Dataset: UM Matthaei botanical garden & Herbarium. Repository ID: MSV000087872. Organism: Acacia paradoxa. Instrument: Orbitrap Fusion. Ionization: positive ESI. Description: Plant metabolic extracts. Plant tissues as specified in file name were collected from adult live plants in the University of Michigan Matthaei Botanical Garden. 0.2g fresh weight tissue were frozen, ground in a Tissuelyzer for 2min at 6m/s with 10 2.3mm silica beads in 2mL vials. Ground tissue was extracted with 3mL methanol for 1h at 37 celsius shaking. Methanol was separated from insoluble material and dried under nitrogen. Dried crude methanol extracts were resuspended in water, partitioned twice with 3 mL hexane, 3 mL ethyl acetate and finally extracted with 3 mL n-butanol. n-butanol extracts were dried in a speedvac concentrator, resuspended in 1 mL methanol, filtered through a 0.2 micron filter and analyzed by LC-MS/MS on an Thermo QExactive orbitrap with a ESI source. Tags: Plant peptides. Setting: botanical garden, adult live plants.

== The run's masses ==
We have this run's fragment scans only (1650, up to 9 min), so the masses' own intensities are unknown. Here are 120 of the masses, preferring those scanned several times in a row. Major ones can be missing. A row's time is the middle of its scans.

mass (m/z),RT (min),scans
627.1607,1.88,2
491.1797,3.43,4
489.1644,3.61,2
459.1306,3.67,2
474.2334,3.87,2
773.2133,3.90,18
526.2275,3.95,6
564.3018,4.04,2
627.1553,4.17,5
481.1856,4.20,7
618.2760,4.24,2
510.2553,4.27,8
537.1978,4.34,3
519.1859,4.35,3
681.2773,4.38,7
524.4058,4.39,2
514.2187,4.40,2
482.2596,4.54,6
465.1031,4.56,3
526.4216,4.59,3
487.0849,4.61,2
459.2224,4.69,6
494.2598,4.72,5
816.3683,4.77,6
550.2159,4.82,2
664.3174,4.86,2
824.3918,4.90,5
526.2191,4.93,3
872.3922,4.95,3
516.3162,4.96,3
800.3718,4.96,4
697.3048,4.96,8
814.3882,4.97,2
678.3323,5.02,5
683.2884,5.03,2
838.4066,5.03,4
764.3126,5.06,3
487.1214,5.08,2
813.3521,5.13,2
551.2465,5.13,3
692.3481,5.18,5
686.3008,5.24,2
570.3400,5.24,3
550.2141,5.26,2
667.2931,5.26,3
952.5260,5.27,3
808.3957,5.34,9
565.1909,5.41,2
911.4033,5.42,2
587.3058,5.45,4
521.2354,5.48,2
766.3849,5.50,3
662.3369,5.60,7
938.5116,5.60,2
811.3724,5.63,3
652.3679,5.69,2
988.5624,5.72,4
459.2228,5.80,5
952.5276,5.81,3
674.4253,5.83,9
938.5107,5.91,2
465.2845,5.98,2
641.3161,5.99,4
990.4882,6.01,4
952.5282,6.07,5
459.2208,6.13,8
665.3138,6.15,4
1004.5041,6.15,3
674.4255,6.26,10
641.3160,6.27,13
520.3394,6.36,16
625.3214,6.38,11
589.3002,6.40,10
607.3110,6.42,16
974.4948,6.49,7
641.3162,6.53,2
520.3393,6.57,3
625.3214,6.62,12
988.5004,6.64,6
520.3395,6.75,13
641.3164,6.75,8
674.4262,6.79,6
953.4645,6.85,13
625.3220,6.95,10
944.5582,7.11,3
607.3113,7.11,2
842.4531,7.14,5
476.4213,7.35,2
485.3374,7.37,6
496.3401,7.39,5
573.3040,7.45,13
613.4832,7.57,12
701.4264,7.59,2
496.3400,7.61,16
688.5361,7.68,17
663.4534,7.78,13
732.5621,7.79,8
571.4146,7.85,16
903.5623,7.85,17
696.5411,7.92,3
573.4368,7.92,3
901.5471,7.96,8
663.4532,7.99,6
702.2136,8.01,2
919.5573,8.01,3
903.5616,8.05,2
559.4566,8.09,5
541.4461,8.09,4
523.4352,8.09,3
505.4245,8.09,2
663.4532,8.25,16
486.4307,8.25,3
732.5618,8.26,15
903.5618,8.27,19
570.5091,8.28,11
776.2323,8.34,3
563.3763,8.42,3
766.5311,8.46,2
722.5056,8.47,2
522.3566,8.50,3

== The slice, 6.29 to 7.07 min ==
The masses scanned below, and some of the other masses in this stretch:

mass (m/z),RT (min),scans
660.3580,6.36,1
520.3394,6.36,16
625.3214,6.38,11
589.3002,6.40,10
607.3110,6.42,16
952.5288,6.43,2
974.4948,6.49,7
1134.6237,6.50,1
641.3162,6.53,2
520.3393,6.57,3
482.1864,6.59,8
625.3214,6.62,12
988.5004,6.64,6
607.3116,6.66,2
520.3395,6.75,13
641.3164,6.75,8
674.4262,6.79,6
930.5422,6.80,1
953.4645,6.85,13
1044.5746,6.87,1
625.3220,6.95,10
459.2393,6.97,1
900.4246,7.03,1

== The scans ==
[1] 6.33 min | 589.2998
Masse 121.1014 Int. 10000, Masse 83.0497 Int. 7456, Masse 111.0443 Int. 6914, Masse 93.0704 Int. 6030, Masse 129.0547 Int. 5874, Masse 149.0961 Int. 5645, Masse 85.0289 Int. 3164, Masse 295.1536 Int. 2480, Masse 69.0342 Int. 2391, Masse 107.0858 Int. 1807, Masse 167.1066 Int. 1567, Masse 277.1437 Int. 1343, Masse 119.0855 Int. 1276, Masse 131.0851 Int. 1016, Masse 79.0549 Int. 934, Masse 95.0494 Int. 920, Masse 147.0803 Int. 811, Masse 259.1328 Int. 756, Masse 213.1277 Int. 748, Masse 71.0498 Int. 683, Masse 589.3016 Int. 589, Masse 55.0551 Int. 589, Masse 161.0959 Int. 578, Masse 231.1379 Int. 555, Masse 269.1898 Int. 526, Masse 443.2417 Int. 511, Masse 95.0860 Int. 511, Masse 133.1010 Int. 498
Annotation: Ion formula probably C32H45O10+.
Peak assignments:
m/z 55.0551 C4H7+
m/z 69.0342 C4H5O+
m/z 71.0498 C4H7O+
m/z 79.0549 C6H7+
m/z 83.0497 C5H7O+
m/z 85.0289 C4H5O2+
m/z 93.0704 C7H9+
m/z 95.0494 C6H7O+
m/z 95.0860 C7H11+
m/z 107.0858 C8H11+
m/z 111.0443 C6H7O2+
m/z 119.0855 C9H11+
m/z 129.0547 C6H9O3+
m/z 131.0851 C10H11+
m/z 133.1010 C10H13+
m/z 147.0803 C10H11O+
m/z 149.0961 C10H13O+
m/z 161.0959 C11H13O+
m/z 167.1066 C10H15O2+
m/z 213.1277 C15H17O+
m/z 231.1379 C15H19O2+
m/z 259.1328 C16H19O3+
m/z 269.1898 C19H25O+
m/z 277.1437 C16H21O4+
m/z 295.1536 C16H23O5+
m/z 443.2417 C26H35O6+
m/z 589.3016 C32H45O10+ precursor

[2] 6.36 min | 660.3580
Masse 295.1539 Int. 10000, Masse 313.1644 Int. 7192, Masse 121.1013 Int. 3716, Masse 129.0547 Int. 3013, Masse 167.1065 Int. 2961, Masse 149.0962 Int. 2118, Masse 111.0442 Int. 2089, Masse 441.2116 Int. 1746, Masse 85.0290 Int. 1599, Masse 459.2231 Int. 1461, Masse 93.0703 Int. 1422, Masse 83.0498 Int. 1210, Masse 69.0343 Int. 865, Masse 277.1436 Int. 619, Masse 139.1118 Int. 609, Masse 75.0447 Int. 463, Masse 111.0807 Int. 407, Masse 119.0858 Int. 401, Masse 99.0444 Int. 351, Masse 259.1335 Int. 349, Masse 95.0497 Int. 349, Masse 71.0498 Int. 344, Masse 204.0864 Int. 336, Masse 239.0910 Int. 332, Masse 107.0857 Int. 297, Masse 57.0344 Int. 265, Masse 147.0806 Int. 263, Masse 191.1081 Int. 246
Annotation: Likely formula C32H50O13 ([M+NH4]+, ion C32H54NO13+).
Peak assignments:
m/z 69.0343 C4H5O+
m/z 75.0447 C3H7O2+
m/z 83.0498 C5H7O+
m/z 85.0290 C4H5O2+
m/z 93.0703 C7H9+
m/z 111.0442 C6H7O2+
m/z 111.0807 C7H11O+
m/z 119.0858 C9H11+
m/z 129.0547 C6H9O3+
m/z 139.1118 C9H15O+
m/z 149.0962 C10H13O+
m/z 167.1065 C10H15O2+
m/z 277.1436 C16H21O4+
m/z 295.1539 C16H23O5+
m/z 313.1644 C16H25O6+
m/z 441.2116 C22H33O9+
m/z 459.2231 C22H35O10+

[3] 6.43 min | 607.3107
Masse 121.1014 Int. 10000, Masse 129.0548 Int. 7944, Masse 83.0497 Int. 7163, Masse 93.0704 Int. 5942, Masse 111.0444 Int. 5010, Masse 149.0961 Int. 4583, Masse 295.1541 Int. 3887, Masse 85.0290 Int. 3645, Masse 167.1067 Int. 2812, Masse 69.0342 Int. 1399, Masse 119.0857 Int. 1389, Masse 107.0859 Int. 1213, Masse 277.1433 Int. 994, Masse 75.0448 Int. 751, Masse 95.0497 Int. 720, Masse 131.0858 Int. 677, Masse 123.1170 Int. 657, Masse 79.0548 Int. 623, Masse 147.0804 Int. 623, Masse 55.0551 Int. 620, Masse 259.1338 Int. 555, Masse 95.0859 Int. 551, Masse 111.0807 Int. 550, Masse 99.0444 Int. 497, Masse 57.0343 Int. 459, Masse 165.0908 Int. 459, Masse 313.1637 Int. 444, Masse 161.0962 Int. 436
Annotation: Elutes with scan 2, and together they fit one molecule, C32H50O13, as [M+NH4]+ there and [M+H-2H2O]+ here. The ion is then C32H47O11+.
Peak assignments:
m/z 55.0551 C4H7+
m/z 57.0343 C3H5O+
m/z 69.0342 C4H5O+
m/z 75.0448 C3H7O2+
m/z 79.0548 C6H7+
m/z 83.0497 C5H7O+
m/z 85.0290 C4H5O2+
m/z 93.0704 C7H9+
m/z 95.0497 C6H7O+
m/z 95.0859 C7H11+
m/z 99.0444 C5H7O2+
m/z 107.0859 C8H11+
m/z 111.0444 C6H7O2+
m/z 111.0807 C7H11O+
m/z 119.0857 C9H11+
m/z 123.1170 C9H15+
m/z 129.0548 C6H9O3+
m/z 131.0858 C10H11+
m/z 147.0804 C10H11O+
m/z 149.0961 C10H13O+
m/z 161.0962 C11H13O+
m/z 165.0908 C10H13O2+
m/z 167.1067 C10H15O2+
m/z 259.1338 C16H19O3+
m/z 277.1433 C16H21O4+
m/z 295.1541 C16H23O5+

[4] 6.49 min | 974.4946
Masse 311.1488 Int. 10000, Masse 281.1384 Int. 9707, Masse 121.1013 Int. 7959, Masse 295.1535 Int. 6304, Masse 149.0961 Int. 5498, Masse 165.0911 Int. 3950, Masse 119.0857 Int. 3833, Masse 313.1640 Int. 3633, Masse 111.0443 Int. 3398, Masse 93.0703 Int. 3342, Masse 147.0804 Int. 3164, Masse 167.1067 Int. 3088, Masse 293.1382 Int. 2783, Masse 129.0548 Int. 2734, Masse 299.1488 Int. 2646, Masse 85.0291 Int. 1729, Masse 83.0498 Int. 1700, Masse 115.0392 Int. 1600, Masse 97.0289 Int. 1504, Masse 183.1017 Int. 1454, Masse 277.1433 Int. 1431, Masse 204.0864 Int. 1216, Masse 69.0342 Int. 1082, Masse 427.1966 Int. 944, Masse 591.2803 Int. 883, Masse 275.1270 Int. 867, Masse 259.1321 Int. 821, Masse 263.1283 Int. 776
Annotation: Likely formula C47H72O20 ([M+NH4]+, ion C47H76NO20+).
Peak assignments:
m/z 69.0342 C4H5O+
m/z 83.0498 C5H7O+
m/z 85.0291 C4H5O2+
m/z 93.0703 C7H9+
m/z 97.0289 C5H5O2+
m/z 111.0443 C6H7O2+
m/z 115.0392 C5H7O3+
m/z 119.0857 C9H11+
m/z 129.0548 C6H9O3+
m/z 147.0804 C10H11O+
m/z 149.0961 C10H13O+
m/z 165.0911 C10H13O2+
m/z 167.1067 C10H15O2+
m/z 183.1017 C10H15O3+
m/z 204.0864 C8H14NO5+
m/z 263.1283 C15H19O4+
m/z 277.1433 C16H21O4+
m/z 281.1384 C15H21O5+
m/z 293.1382 C16H21O5+
m/z 295.1535 C16H23O5+
m/z 299.1488 C15H23O6+
m/z 311.1488 C16H23O6+
m/z 313.1640 C16H25O6+
m/z 427.1966 C21H31O9+
m/z 591.2803 C31H43O11+

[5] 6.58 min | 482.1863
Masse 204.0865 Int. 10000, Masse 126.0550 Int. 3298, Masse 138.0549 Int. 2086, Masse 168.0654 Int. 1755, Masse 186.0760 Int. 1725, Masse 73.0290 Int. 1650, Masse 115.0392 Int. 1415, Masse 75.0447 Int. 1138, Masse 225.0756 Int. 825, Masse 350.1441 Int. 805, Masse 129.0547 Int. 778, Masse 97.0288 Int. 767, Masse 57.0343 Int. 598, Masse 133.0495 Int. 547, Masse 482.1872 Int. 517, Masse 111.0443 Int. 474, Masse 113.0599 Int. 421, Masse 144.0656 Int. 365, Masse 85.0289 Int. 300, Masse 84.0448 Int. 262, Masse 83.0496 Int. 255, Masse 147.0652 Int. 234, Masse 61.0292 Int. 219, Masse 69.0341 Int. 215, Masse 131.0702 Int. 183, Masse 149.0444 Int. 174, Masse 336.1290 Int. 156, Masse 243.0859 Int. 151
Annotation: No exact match. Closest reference: Glycan Le-A Trisaccharide, CC(=O)NC1C(O)OC(CO)C(OC2OC(C)C(O)C(O)C2O)C1OC1OC(CO)C(O)C(O)C1O ([M+H-H2O]+ 512.1974), shifted by -30.0106 (-CH2O). Ion formula C19H32NO13+. The scaffold is a hypothesis.
Peak assignments:
m/z 97.0288 C5H5O2+
m/z 111.0443 C6H7O2+
m/z 115.0392 C5H7O3+
m/z 126.0550 C6H8NO2+
m/z 138.0549 C7H8NO2+
m/z 144.0656 C6H10NO3+
m/z 168.0654 C8H10NO3+
m/z 186.0760 C8H12NO4+
m/z 204.0865 C8H14NO5+
m/z 336.1290 C13H22NO9+
m/z 482.1872 C19H32NO13+ precursor

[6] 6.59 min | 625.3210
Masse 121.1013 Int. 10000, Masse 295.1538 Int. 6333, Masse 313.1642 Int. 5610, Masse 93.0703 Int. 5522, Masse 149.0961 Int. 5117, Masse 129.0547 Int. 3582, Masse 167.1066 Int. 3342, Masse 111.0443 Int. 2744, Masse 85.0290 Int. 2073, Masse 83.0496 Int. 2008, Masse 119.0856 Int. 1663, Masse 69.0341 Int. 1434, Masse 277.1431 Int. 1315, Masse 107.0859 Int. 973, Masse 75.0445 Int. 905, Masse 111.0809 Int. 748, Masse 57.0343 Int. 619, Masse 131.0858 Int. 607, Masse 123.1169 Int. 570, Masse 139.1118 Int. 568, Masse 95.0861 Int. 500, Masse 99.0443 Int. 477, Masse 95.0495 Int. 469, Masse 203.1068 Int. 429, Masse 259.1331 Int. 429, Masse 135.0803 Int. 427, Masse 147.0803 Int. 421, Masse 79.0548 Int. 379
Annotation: The ion is C32H49O12+.
Peak assignments:
m/z 57.0343 C3H5O+
m/z 69.0341 C4H5O+
m/z 75.0445 C3H7O2+
m/z 83.0496 C5H7O+
m/z 85.0290 C4H5O2+
m/z 93.0703 C7H9+
m/z 95.0495 C6H7O+
m/z 95.0861 C7H11+
m/z 99.0443 C5H7O2+
m/z 107.0859 C8H11+
m/z 111.0443 C6H7O2+
m/z 111.0809 C7H11O+
m/z 119.0856 C9H11+
m/z 123.1169 C9H15+
m/z 129.0547 C6H9O3+
m/z 131.0858 C10H11+
m/z 135.0803 C9H11O+
m/z 139.1118 C9H15O+
m/z 147.0803 C10H11O+
m/z 149.0961 C10H13O+
m/z 167.1066 C10H15O2+
m/z 203.1068 C13H15O2+
m/z 259.1331 C16H19O3+
m/z 277.1431 C16H21O4+
m/z 295.1538 C16H23O5+
m/z 313.1642 C16H25O6+

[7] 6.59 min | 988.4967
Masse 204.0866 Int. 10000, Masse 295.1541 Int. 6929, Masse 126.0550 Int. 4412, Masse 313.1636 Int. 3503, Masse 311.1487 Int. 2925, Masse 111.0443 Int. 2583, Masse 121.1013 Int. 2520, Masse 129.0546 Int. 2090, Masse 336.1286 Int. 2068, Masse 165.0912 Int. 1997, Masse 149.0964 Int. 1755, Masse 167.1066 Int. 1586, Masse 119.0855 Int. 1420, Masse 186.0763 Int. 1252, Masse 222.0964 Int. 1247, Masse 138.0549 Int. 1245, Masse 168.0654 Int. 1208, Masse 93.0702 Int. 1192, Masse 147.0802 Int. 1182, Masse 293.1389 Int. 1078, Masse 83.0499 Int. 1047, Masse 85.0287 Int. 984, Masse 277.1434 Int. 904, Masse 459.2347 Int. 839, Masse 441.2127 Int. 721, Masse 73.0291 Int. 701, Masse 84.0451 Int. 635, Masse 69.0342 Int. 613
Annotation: Small ions: 119.0855 C9H11+, 93.0702 C7H9+, 85.0287 C4H5O2+, 84.0451 C4H6NO+, 83.0499 C5H7O+, 73.0291 C3H5O2+, 69.0342 C4H5O+.

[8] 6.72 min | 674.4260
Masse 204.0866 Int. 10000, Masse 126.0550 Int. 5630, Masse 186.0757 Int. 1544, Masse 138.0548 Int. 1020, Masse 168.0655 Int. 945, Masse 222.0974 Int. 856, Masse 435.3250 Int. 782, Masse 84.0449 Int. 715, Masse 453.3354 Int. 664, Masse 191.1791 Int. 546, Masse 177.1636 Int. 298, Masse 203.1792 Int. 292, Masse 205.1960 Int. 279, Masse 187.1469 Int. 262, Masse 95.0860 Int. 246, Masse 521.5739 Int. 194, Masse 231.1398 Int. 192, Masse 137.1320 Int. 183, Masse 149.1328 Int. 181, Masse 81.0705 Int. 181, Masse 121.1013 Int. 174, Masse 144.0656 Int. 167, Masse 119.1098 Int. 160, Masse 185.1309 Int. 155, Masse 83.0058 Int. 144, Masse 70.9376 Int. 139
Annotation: Likely formula C38H59NO9 ([M+H]+, ion C38H60NO9+).
Peak assignments:
m/z 84.0449 C4H6NO+
m/z 126.0550 C6H8NO2+
m/z 138.0548 C7H8NO2+
m/z 168.0655 C8H10NO3+
m/z 186.0757 C8H12NO4+
m/z 191.1791 C14H23+
m/z 204.0866 C8H14NO5+
m/z 222.0974 C8H16NO6+
m/z 435.3250 C30H43O2+
m/z 453.3354 C30H45O3+
Ranked candidates for C38H59NO9 [M+H]+:
CC(=O)NC1C(OC2CCC3(C)C(CCC4(C)C3CC=C3C5CC(C)(C)C6CC5(C(=O)O6)C(O)CC34C)C2(C)C)OC(CO)C(O)C1O (0.48)
other (0.52)

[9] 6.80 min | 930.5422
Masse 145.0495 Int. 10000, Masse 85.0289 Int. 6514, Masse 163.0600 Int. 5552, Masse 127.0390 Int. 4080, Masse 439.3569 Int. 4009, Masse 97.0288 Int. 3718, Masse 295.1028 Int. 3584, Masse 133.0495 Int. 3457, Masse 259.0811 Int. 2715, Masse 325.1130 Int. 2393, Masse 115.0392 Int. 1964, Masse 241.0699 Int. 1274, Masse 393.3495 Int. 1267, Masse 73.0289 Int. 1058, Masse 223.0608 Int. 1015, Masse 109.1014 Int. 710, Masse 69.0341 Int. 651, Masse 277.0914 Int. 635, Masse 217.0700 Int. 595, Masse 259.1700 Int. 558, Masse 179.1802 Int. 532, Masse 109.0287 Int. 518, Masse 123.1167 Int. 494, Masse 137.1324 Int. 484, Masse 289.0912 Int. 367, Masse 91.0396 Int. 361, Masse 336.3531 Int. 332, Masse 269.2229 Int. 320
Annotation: [M+NH4]+ of C47H76O17; a weak lead is CC1(C)CCC2(C(=O)O)CCC3(C)C(=CCC4C5(C)CCC(OC6OC(COC7OCC(O)C(O)C7O)C(O)C(O)C6OC6OC(CO)C(O)C(O)C6O)C(C)(C)C5CCC43C)C2C1 or something close to it. Class: Prenol lipids.
Peak assignments:
m/z 69.0341 C4H5O+
m/z 73.0289 C3H5O2+
m/z 85.0289 C4H5O2+
m/z 97.0288 C5H5O2+
m/z 109.0287 C6H5O2+
m/z 109.1014 C8H13+
m/z 115.0392 C5H7O3+
m/z 123.1167 C9H15+
m/z 127.0390 C6H7O3+
m/z 133.0495 C5H9O4+
m/z 137.1324 C10H17+
m/z 145.0495 C6H9O4+
m/z 163.0600 C6H11O5+
m/z 179.1802 C13H23+
m/z 223.0608 C11H11O5+
m/z 259.0811 C11H15O7+
m/z 259.1700 C17H23O2+
m/z 277.0914 C11H17O8+
m/z 295.1028 C11H19O9+
m/z 325.1130 C12H21O10+
m/z 439.3569 C30H47O2+

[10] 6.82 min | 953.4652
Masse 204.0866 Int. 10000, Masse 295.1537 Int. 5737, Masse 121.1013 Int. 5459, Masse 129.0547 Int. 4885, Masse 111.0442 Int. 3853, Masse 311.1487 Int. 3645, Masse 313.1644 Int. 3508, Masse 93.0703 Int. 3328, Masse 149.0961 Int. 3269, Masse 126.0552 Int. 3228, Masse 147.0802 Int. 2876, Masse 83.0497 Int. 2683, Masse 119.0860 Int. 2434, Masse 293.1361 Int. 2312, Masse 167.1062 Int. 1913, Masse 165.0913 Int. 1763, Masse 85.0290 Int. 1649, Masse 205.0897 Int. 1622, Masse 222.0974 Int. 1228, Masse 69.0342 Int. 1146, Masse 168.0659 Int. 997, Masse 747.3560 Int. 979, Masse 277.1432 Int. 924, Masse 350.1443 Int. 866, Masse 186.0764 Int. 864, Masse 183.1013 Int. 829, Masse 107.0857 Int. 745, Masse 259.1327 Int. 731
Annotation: Small ions: 126.0552 C6H8NO2+, 119.0860 C9H11+, 107.0857 C8H11+, 93.0703 C7H9+, 85.0290 C4H5O2+, 83.0497 C5H7O+, 69.0342 C4H5O+.

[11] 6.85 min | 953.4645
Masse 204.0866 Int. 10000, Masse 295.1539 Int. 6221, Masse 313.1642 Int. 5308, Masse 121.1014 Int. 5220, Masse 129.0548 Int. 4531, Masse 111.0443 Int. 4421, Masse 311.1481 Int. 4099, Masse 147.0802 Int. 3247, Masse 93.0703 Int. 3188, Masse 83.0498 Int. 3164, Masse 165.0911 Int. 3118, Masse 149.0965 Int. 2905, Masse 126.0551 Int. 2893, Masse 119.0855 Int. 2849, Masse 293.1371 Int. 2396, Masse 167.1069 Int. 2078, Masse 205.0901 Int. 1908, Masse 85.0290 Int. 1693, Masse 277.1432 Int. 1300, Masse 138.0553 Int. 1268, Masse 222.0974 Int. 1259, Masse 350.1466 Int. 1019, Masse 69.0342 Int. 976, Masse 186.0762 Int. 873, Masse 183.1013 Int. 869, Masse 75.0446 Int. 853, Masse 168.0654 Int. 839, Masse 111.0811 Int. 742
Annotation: Small ions: 149.0965 C10H13O+, 138.0553 C7H8NO2+, 119.0855 C9H11+, 111.0811 C7H11O+, 111.0443 C6H7O2+, 93.0703 C7H9+, 85.0290 C4H5O2+, 83.0498 C5H7O+, 75.0446 C3H7O2+, 69.0342 C4H5O+.

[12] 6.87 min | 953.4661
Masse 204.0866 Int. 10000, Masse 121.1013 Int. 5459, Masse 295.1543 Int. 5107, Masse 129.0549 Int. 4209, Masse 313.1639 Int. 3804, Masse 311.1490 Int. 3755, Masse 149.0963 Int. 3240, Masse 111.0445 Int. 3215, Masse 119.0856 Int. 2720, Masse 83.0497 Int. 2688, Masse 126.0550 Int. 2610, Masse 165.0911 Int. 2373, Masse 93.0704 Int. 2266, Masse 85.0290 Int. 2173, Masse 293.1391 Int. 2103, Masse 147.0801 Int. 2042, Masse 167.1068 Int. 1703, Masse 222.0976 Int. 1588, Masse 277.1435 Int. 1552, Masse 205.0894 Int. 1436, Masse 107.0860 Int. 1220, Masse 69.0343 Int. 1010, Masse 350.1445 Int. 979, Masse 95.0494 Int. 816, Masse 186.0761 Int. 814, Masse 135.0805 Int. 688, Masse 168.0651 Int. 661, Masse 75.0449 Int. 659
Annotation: Small ions: 129.0549 C6H9O3+, 119.0856 C9H11+, 111.0445 C6H7O2+, 107.0860 C8H11+, 95.0494 C6H7O+, 93.0704 C7H9+, 85.0290 C4H5O2+, 83.0497 C5H7O+, 75.0449 C3H7O2+, 69.0343 C4H5O+.

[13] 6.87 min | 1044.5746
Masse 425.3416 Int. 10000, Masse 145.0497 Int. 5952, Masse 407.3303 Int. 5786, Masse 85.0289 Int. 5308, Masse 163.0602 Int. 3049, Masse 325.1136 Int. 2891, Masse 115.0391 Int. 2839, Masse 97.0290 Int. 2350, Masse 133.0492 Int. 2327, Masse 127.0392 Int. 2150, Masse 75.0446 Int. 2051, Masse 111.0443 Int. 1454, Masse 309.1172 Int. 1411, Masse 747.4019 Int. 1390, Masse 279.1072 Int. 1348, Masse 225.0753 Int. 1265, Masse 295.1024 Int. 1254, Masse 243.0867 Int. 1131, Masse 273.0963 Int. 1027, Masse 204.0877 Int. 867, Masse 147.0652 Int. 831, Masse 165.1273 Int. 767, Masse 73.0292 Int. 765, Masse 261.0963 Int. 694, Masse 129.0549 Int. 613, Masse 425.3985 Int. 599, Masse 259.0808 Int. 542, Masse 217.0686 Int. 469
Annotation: Likely formula C52H82O20 ([M+NH4]+, ion C52H86NO20+). Class: Prenol lipids.
Peak assignments:
m/z 73.0292 C3H5O2+
m/z 75.0446 C3H7O2+
m/z 85.0289 C4H5O2+
m/z 97.0290 C5H5O2+
m/z 111.0443 C6H7O2+
m/z 115.0391 C5H7O3+
m/z 127.0392 C6H7O3+
m/z 129.0549 C6H9O3+
m/z 133.0492 C5H9O4+
m/z 145.0497 C6H9O4+
m/z 147.0652 C6H11O4+
m/z 163.0602 C6H11O5+
m/z 165.1273 C11H17O+
m/z 204.0877 C8H14NO5+
m/z 225.0753 C11H13O5+
m/z 243.0867 C11H15O6+
m/z 259.0808 C11H15O7+
m/z 261.0963 C11H17O7+
m/z 273.0963 C12H17O7+
m/z 279.1072 C11H19O8+
m/z 295.1024 C11H19O9+
m/z 309.1172 C12H21O9+
m/z 325.1136 C12H21O10+
m/z 407.3303 C29H43O+
m/z 425.3416 C29H45O2+
m/z 425.3985 C27H53O3+
m/z 747.4019 C33H63O18+

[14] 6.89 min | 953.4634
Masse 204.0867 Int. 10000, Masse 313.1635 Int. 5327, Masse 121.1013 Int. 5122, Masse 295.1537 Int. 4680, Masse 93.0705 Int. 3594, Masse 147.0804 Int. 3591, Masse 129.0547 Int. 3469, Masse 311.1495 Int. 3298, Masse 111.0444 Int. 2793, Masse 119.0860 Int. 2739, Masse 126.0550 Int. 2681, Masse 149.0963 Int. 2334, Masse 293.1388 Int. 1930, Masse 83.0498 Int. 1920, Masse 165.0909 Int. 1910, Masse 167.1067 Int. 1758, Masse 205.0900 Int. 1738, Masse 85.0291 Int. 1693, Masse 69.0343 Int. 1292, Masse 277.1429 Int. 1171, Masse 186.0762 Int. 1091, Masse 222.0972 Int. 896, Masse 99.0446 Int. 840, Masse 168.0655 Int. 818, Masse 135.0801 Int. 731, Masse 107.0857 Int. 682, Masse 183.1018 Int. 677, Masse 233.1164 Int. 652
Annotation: Small ions: 119.0860 C9H11+, 111.0444 C6H7O2+, 107.0857 C8H11+, 99.0446 C5H7O2+, 93.0705 C7H9+, 85.0291 C4H5O2+, 83.0498 C5H7O+, 69.0343 C4H5O+.

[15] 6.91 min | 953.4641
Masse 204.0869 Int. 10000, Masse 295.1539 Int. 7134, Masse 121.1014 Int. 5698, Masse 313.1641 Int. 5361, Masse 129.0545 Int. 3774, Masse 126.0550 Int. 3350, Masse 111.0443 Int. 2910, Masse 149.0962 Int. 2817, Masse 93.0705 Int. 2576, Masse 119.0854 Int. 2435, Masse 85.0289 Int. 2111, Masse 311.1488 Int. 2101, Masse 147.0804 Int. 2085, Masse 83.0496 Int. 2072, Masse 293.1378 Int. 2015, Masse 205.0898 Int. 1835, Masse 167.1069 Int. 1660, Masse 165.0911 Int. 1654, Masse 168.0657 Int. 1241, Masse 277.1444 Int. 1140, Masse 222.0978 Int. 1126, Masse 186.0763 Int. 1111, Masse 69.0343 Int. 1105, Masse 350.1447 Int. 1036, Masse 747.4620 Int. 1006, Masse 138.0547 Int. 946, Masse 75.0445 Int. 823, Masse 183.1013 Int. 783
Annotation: Small ions: 119.0854 C9H11+, 111.0443 C6H7O2+, 93.0705 C7H9+, 85.0289 C4H5O2+, 83.0496 C5H7O+, 75.0445 C3H7O2+, 69.0343 C4H5O+.

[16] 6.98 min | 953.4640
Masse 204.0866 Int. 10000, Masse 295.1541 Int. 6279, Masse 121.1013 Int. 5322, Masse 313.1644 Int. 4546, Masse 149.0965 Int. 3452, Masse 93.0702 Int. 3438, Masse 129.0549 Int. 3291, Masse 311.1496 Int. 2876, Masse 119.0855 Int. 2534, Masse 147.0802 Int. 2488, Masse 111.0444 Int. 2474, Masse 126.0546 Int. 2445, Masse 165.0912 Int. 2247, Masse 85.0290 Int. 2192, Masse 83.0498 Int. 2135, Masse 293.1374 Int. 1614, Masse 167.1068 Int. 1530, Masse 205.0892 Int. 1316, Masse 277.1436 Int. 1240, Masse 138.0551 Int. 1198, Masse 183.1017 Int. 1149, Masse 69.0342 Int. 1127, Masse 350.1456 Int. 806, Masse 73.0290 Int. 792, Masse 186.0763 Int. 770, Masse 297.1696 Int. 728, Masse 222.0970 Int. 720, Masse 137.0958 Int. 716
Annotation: Small ions: 149.0965 C10H13O+, 119.0855 C9H11+, 111.0444 C6H7O2+, 93.0702 C7H9+, 85.0290 C4H5O2+, 83.0498 C5H7O+, 73.0290 C3H5O2+, 69.0342 C4H5O+.

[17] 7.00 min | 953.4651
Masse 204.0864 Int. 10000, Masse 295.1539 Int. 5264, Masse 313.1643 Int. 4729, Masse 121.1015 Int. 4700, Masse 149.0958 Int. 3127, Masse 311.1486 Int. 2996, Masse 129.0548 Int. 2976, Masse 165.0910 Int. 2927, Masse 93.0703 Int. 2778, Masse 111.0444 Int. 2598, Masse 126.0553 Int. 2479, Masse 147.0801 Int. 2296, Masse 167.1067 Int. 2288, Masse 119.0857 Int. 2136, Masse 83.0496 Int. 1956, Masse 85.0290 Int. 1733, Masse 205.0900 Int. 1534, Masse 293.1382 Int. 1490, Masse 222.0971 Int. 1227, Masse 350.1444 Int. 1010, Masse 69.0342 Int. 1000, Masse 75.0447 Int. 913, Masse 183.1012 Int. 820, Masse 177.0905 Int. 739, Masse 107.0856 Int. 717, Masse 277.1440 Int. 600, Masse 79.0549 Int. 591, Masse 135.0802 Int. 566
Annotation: Small ions: 126.0553 C6H8NO2+, 119.0857 C9H11+, 111.0444 C6H7O2+, 107.0856 C8H11+, 93.0703 C7H9+, 85.0290 C4H5O2+, 83.0496 C5H7O+, 79.0549 C6H7+, 75.0447 C3H7O2+, 69.0342 C4H5O+.

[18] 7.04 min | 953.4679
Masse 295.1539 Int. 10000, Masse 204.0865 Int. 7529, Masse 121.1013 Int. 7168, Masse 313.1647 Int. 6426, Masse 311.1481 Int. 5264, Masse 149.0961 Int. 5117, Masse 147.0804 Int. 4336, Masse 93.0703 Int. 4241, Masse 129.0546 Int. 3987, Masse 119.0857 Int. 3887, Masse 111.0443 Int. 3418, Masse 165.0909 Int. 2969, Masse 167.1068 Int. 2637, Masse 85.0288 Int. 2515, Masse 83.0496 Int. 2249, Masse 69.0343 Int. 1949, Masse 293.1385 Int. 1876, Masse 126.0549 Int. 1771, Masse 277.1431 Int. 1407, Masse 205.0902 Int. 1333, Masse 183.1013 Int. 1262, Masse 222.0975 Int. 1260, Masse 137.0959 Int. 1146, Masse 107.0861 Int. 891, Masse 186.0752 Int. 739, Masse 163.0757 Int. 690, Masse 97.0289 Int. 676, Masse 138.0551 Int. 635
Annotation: Small ions: 119.0857 C9H11+, 111.0443 C6H7O2+, 107.0861 C8H11+, 97.0289 C5H5O2+, 93.0703 C7H9+, 85.0288 C4H5O2+, 83.0496 C5H7O+, 69.0343 C4H5O+.

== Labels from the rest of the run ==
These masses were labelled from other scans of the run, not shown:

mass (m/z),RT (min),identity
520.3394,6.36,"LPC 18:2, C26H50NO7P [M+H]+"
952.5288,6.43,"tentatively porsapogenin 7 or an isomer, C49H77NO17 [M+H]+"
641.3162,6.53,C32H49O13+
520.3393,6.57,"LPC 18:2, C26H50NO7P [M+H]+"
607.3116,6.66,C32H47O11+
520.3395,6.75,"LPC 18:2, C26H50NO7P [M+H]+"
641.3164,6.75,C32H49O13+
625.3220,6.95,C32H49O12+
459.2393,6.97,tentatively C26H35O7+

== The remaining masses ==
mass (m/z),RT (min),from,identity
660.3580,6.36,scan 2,probably C32H50O13 [M+NH4]+
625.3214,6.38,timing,probably [M+H-H2O]+ of the molecule that gives 660.3580 (C32H50O13)
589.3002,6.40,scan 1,tentatively C32H45O10+
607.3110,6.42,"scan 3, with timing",probably [M+H-2H2O]+ of the molecule that gives 660.3580 (C32H50O13)
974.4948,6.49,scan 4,probably C47H72O20 [M+NH4]+
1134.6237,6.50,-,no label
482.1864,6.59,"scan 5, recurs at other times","C19H32NO13+ (perhaps background, or a peak's tail)"
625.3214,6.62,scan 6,C32H49O12+
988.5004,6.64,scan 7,no label
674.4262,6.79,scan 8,probably C38H59NO9 [M+H]+
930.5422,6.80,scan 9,"tentatively CC1(C)CCC2(C(=O)O)CCC3(C)C(=CCC4C5(C)CCC(OC6OC(COC7OCC(O)C(O)C7O)C(O)C(O)C6OC6OC(CO)C(O)C(O)C6O)C(C)(C)C5CCC43C)C2C1 or an isomer, C47H76O17 [M+NH4]+"
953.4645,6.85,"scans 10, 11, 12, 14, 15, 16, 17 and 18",no label
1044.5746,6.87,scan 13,probably C52H82O20 [M+NH4]+
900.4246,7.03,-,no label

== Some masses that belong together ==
- At 6.36 min, 3 masses probably come from one molecule, C32H50O13: 660.3580 [M+NH4]+, 625.3214 [M+H-H2O]+ and 607.3110 [M+H-2H2O]+.